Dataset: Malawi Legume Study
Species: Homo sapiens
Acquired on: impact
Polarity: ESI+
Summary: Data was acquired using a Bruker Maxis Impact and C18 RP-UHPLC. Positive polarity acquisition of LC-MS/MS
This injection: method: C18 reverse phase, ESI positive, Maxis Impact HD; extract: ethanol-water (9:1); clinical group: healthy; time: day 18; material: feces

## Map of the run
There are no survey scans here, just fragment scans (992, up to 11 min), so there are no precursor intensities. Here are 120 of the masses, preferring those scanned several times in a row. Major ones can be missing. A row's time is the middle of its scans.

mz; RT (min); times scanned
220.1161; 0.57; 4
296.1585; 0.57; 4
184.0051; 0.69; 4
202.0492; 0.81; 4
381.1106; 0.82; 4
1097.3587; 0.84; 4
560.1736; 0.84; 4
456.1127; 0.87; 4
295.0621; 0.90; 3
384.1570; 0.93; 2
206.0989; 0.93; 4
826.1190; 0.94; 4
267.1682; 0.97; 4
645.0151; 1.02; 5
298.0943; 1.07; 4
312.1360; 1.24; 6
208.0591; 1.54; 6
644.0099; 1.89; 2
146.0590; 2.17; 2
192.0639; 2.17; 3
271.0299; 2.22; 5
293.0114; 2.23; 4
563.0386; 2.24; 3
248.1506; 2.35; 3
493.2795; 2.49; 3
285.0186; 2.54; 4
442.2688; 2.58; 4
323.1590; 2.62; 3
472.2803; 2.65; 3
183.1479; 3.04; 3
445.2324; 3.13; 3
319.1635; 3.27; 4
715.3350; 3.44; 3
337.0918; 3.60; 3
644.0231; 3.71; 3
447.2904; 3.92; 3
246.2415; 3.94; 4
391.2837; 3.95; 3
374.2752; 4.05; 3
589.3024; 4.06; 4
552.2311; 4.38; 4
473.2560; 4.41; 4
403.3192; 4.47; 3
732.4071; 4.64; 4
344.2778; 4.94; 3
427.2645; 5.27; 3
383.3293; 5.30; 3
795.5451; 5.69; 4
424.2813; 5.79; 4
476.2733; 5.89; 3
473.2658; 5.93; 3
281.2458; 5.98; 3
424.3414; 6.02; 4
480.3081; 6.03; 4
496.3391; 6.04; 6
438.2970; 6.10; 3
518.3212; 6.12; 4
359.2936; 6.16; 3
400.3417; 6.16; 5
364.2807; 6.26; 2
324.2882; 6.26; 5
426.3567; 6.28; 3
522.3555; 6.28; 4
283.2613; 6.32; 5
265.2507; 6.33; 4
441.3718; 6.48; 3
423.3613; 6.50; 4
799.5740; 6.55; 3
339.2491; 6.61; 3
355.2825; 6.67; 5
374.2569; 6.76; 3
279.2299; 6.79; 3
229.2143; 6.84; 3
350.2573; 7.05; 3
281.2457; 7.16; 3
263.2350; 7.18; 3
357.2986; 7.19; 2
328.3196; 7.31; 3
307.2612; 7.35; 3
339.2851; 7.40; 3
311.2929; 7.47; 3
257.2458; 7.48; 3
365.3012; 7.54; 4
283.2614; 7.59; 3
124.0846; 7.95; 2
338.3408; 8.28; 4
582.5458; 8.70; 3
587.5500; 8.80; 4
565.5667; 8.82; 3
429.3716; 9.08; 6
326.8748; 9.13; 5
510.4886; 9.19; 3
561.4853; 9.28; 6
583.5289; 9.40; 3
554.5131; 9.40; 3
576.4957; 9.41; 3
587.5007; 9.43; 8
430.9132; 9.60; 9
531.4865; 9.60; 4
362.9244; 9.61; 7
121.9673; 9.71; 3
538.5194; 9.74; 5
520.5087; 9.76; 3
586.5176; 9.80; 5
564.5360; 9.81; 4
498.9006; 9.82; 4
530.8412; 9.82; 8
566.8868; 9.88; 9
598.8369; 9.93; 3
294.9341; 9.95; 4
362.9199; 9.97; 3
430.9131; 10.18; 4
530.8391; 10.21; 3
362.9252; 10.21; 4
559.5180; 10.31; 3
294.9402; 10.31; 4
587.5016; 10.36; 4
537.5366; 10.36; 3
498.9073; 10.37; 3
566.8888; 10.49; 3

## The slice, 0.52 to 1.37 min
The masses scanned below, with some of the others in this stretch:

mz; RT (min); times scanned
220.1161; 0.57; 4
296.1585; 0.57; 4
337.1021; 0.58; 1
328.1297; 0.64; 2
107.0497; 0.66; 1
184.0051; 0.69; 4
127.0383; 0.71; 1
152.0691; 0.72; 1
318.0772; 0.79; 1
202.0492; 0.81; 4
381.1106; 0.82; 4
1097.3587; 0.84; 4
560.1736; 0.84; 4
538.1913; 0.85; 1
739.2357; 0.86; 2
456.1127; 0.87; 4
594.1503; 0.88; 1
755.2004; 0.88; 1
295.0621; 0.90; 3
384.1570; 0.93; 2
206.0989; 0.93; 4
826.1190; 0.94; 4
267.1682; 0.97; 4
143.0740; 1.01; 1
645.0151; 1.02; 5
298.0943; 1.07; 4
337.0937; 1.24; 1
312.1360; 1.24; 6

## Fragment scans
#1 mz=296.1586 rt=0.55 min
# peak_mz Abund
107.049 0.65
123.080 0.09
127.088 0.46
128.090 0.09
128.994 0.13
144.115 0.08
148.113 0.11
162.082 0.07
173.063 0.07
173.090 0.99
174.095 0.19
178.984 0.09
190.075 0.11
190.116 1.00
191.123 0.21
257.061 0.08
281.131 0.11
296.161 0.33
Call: Tentative composition C12H23N3NaO4+. Another ion of the same compound would help confirm this.

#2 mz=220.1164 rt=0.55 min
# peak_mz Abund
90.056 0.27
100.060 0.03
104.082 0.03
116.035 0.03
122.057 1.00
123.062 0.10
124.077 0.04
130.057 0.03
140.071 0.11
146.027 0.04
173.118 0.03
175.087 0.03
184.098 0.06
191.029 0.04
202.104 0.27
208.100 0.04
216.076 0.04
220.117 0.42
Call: Ion formula C9H18NO5+; adduct and structure open. A better scan would help confirm this. Confidence 0.92.
Peak formulas, by exact mass: 90.056 C3H8NO2+; 220.117 C9H18NO5+ precursor
Structure candidates for C9H17NO5 [M+H]+, most likely first: pantothenic acid, CC(C)(CO)C(O)C(=O)NCCC(=O)O, p=45%; 3-[(2,4-dihydroxy-4-methylpentanoyl)amino]propanoic acid, CC(C)(O)CC(O)C(=O)NCCC(=O)O, p=3%; something else, p=52%

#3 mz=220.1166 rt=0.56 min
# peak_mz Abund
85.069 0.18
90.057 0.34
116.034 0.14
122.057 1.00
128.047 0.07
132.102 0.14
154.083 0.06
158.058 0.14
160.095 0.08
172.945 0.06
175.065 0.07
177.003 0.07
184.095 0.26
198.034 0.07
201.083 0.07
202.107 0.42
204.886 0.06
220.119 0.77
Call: Likely pantothenic acid, CC(C)(CO)C(O)C(=O)NCCC(=O)O (C9H17NO5, [M+H]+). Confidence 0.85.
Peak formulas, by exact mass: 116.034 C4H6NO3+; 132.102 C6H14NO2+ (loss of C3H4O3); 184.095 C9H14NO3+ (loss of 2 H2O); 202.107 C9H16NO4+ (loss of H2O); 220.119 C9H18NO5+ precursor
Structure candidates for C9H17NO5 [M+H]+, most likely first: pantothenic acid, CC(C)(CO)C(O)C(=O)NCCC(=O)O, p=85%; something else, p=15%

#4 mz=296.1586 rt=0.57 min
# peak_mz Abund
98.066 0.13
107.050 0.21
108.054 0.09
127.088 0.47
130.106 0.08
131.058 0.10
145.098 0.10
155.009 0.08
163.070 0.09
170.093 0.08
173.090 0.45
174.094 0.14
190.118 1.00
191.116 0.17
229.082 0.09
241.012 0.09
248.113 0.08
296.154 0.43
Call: Ion C12H23N3NaO4+, likely [M+Na]+ of C12H23N3O4; structure open. Another ion of the same compound would help confirm this. Confidence 0.72.
Peak formulas, by exact mass: 131.058 C6H8N2Na+; 163.070 C5H11N2O4+; 190.118 C7H16N3O3+; 296.154 C12H23N3NaO4+ precursor

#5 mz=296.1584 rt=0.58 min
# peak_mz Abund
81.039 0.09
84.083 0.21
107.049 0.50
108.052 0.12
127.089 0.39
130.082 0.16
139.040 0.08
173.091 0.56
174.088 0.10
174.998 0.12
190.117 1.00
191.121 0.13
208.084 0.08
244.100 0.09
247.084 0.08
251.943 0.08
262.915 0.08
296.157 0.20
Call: Ion C12H23N3NaO4+, likely [M+Na]+ of C12H23N3O4; structure open. Another ion of the same compound would help confirm this. Confidence 0.75.
Peak formulas, by exact mass: 107.049 C7H7O+; 173.091 C7H13N2O3+; 174.088 C9H13NNaO+; 190.117 C7H16N3O3+; 296.157 C12H23N3NaO4+ precursor

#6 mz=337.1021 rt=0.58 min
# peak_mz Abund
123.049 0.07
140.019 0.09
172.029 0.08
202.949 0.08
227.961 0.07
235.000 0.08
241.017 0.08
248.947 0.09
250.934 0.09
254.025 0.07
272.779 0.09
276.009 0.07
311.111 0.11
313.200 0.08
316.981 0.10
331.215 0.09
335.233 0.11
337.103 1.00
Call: Tentative composition C18H18NaO5+. Another ion of the same compound would help confirm this.

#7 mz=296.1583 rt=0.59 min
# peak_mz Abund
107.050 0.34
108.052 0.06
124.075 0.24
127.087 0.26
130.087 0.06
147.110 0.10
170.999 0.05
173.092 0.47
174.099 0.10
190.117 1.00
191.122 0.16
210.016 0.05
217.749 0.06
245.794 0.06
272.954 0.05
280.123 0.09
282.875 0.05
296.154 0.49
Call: Ion C12H23N3NaO4+, likely [M+Na]+ of C12H23N3O4; structure open. Another ion of the same compound would help confirm this. Confidence 0.73.
Peak formulas, by exact mass: 107.050 C7H7O+; 124.075 C7H10NO+; 127.087 C6H11N2O+; 174.099 C8H13N3Na+; 190.117 C7H16N3O3+; 296.154 C12H23N3NaO4+ precursor

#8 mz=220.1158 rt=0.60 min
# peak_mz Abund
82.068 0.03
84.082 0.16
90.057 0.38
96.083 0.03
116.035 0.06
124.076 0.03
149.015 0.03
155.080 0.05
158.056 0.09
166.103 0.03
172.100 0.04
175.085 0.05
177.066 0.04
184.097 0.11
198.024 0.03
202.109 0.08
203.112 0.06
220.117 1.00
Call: Small ions: 84.082 C5H10N+.

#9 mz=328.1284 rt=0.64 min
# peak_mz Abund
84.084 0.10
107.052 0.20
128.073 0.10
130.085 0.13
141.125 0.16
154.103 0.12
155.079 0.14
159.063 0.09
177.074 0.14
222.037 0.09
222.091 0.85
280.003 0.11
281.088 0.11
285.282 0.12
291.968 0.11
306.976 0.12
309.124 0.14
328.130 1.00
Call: Unknown.

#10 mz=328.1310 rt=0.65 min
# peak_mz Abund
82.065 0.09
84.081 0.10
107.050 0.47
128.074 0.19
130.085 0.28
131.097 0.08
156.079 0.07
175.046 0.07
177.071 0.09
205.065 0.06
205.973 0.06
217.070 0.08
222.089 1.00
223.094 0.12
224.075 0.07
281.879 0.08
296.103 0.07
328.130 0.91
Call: Small ions: 107.050 C7H7O+, 84.081 C5H10N+, 82.065 C5H8N+.

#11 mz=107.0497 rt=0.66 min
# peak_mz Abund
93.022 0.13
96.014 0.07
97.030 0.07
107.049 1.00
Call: Tentative composition C7H7O+. May be an in-source fragment.

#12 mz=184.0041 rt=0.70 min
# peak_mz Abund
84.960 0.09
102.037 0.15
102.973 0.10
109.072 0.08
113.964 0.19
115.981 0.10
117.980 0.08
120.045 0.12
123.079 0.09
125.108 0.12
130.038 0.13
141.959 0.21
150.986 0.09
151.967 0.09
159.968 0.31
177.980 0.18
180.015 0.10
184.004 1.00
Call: No annotation.

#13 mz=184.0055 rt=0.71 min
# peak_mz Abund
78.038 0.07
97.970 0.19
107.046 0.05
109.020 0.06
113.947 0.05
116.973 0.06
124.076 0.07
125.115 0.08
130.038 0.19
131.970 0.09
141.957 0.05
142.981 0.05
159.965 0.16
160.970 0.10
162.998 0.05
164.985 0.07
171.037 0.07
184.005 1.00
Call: Precursor loses C3H6 to 141.957.

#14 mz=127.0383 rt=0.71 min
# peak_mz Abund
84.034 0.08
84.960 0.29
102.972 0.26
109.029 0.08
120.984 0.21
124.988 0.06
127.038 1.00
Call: Likely inorganic or metal-containing ion. Confidence 0.80.

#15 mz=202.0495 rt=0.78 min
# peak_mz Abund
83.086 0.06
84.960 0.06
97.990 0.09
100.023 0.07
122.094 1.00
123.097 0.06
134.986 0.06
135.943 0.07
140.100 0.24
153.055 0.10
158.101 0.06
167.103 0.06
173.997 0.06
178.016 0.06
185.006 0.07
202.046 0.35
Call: Likely Cyclamate, O=S(=O)(O)NC1CCCCC1 (C6H13NO3S, [M+Na]+). A better scan would help confirm this. Confidence 0.86.
Peak formulas, by exact mass: 83.086 C6H11+; 122.094 C6H13NNa+ (loss of SO3)
Structure candidates for C6H13NO3S [M+Na]+, most likely first: Cyclamate, O=S(=O)(O)NC1CCCCC1, p=86%; something else, p=14%

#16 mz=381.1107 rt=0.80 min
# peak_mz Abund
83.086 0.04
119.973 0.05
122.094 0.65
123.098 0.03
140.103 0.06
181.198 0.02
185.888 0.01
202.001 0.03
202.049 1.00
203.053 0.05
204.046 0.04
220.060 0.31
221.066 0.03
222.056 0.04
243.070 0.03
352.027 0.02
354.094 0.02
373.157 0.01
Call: Appears at about the same time as scan 15, and the two masses fit one molecule, C6H13NO3S, as [M+Na]+ there and [2M+Na]+ here. That would make the ion C12H26N2NaO6S2+.

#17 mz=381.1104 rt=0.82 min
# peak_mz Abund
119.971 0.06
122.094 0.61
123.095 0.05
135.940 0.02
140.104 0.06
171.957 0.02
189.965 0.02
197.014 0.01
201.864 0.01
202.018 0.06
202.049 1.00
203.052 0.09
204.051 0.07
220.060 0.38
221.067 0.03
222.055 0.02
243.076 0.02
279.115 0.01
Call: Comes out with scan 15, and the two masses fit one molecule, C6H13NO3S, as [M+Na]+ there and [2M+Na]+ here. So this ion is probably C12H26N2NaO6S2+.

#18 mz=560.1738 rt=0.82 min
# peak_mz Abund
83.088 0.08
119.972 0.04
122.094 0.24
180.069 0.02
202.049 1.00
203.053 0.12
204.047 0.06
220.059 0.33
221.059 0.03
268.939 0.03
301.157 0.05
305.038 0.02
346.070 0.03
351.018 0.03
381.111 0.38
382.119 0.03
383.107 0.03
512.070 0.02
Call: Tentative formulas, best first: C25H31NNaO12+ 0.16.

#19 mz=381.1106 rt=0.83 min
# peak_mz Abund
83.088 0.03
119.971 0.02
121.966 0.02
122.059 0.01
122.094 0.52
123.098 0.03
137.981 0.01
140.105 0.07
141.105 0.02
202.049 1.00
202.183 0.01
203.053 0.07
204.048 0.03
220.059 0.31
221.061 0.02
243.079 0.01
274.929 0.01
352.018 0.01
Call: Elutes with scan 15, and together they fit one molecule, C6H13NO3S, as [M+Na]+ there and [2M+Na]+ here. That would make the ion C12H26N2NaO6S2+.

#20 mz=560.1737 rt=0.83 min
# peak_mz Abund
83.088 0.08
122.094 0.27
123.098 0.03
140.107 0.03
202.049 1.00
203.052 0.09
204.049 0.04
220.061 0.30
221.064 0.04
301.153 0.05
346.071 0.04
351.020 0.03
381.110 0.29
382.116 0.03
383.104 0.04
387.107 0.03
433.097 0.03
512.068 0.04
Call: Tentative formulas, best first: C25H31NNaO12+ 0.14.

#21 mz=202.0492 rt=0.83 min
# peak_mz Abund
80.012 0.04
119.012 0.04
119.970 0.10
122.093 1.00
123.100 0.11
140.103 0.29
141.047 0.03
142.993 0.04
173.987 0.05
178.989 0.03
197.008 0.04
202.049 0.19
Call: [M+Na]+ of C6H13NO3S; best candidate, uncertain: Cyclamate, O=S(=O)(O)NC1CCCCC1. Confidence 0.62. Likely class: Organic sulfuric acids and derivatives. A better scan would help confirm this.
Peak formulas, by exact mass: 122.093 C6H13NNa+ (loss of SO3); 202.049 C6H13NNaO3S+ precursor
Structure candidates for C6H13NO3S [M+Na]+, most likely first: Cyclamate, O=S(=O)(O)NC1CCCCC1, p=62%; something else, p=38%

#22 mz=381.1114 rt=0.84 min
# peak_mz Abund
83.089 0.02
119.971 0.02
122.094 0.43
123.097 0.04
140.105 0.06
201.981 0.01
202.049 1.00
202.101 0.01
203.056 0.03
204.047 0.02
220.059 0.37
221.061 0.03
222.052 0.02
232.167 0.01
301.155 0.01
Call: Comes out with scan 15, and together they fit one molecule, C6H13NO3S, as [M+Na]+ there and [2M+Na]+ here. The ion is then C12H26N2NaO6S2+.

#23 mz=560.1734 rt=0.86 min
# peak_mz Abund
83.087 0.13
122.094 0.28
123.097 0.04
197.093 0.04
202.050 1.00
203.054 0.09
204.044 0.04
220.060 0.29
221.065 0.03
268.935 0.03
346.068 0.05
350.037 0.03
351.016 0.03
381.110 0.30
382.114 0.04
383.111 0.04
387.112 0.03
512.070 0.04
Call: Tentative formulas, best first: C25H31NNaO12+ 0.11.

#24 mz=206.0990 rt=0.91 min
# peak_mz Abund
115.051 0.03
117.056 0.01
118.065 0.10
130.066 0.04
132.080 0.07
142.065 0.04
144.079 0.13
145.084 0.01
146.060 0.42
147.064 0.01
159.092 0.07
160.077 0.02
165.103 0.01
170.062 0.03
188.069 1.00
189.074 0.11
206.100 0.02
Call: Small ions: 132.080 C9H10N+, 118.065 C8H8N+.

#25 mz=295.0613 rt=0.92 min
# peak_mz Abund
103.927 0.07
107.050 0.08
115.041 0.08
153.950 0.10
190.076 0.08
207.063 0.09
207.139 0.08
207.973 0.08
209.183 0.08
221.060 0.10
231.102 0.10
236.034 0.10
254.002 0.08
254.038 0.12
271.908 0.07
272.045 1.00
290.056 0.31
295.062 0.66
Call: Precursor loses C2H2O3 to 221.060.

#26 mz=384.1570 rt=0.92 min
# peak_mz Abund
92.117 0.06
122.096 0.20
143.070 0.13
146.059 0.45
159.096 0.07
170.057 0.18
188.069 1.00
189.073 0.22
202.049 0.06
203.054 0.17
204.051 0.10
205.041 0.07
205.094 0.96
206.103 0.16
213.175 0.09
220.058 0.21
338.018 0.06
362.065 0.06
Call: Tentative composition C20H22N3O5+. A better scan would help confirm this. Confidence 0.69.
Peak formulas, by exact mass: 122.096 C8H12N+; 143.070 C7H11O3+; 146.059 C9H8NO+; 188.069 C11H10NO2+; 202.049 C11H8NO3+; 220.058 C11H10NO4+

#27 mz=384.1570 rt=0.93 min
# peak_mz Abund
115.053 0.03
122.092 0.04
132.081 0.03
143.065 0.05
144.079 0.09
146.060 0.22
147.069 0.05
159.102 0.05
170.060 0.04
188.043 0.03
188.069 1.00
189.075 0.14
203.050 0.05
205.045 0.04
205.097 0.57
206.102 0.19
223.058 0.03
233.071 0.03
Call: Tentative composition C20H22N3O5+. Confidence 0.70.
Peak formulas, by exact mass: 122.092 C3H12N3O2+; 144.079 C10H10N+; 146.060 C9H8NO+; 159.102 C8H15O3+; 188.069 C11H10NO2+; 205.097 C11H13N2O2+

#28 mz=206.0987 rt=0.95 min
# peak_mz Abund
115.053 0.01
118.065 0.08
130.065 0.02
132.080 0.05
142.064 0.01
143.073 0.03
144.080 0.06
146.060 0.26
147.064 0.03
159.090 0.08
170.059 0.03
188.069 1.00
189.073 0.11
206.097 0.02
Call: Small ions: 144.080 C10H10N+, 132.080 C9H10N+, 118.065 C8H8N+.

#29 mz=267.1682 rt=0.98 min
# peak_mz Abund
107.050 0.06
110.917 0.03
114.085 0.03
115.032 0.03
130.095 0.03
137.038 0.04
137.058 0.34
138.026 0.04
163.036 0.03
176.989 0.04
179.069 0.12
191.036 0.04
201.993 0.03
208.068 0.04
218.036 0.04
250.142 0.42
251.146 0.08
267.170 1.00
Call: Ion C14H23N2O3+, likely [M+H]+ of C14H22N2O3; structure open. A better scan would help confirm this. Confidence 0.72.
Peak formulas, by exact mass: 107.050 C7H7O+; 179.069 C10H11O3+ (loss of C4H12N2); 250.142 C14H20NO3+ (loss of NH3); 267.170 C14H23N2O3+ precursor
Structure candidates for C14H22N2O3 [M+H]+, most likely first: COc1cc(CCC(=O)NCCCCN)ccc1O, p=16%; something else, p=84%

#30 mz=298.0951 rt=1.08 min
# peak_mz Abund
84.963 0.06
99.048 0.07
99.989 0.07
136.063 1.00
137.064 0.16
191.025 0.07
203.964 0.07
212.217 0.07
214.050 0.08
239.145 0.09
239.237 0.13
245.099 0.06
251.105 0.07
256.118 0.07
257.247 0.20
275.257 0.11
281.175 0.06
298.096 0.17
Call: [M+H]+ of C11H15N5O3S; best candidate, uncertain: 5'-methylthioadenosine, CSCC1OC(n2cnc3c(N)ncnc32)C(O)C1O. A better scan would help confirm this. Confidence 0.53.
Structure candidates for C11H15N5O3S [M+H]+, most likely first: 5'-methylthioadenosine, CSCC1OC(n2cnc3c(N)ncnc32)C(O)C1O, p=53%; CSC1C(O)C(CO)OC1n1cnc2c(N)ncnc21, p=10%; CC1(n2cnc3c(N)ncnc32)OC(CO)C(O)C1S, p=4%; something else, p=33%

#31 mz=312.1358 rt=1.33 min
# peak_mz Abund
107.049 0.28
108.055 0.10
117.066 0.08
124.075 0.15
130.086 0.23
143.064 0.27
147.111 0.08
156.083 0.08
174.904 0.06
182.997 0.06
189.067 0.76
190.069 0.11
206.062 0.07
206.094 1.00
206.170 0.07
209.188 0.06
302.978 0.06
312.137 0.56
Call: Ion C14H22N3O3S+, likely [M+H]+ of C14H21N3O3S; structure open. A better scan would help confirm this. Confidence 0.86.
Peak formulas, by exact mass: 107.049 C7H7O+; 117.066 C4H9N2O2+; 124.075 C7H10NO+; 130.086 C6H12NO2+; 143.064 C6H11N2S+; 147.111 C6H15N2O2+; 156.083 C8H14NS+; 189.067 C7H13N2O2S+; 206.062 C11H12NOS+; 206.094 C7H16N3O2S+; 312.137 C14H22N3O3S+ precursor

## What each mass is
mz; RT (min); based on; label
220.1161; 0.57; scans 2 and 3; likely pantothenic acid, C9H17NO5 [M+H]+
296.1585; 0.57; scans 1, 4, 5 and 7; probably C12H23N3O4 [M+Na]+
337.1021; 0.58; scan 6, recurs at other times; tentatively C18H18NaO5+ (perhaps background, or a peak's tail)
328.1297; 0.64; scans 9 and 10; unknown
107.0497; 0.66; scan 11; tentatively C7H7O+
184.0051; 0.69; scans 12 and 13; unknown
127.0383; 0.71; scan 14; probably an inorganic or metal-containing ion
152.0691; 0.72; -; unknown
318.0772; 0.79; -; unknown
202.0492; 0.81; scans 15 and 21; likely Cyclamate, C6H13NO3S [M+Na]+
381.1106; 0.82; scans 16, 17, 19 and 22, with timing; probably [2M+Na]+ of the molecule that gives 202.0492 (likely Cyclamate)
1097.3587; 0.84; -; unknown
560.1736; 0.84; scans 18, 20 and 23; unknown
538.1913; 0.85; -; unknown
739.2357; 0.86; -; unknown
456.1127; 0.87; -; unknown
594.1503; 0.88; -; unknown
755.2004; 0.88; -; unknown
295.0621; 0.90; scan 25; unknown
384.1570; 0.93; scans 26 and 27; tentatively C20H22N3O5+
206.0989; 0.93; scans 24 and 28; unknown
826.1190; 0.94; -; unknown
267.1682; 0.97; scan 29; probably C14H22N2O3 [M+H]+
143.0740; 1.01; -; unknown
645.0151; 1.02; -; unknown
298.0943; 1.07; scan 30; tentatively 5'-methylthioadenosine, C11H15N5O3S [M+H]+
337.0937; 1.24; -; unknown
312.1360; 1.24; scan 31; probably C14H21N3O3S [M+H]+

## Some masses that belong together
- At 0.81 min, 2 masses probably come from one molecule, likely Cyclamate (C6H13NO3S): 202.0492 [M+Na]+ and 381.1106 [2M+Na]+.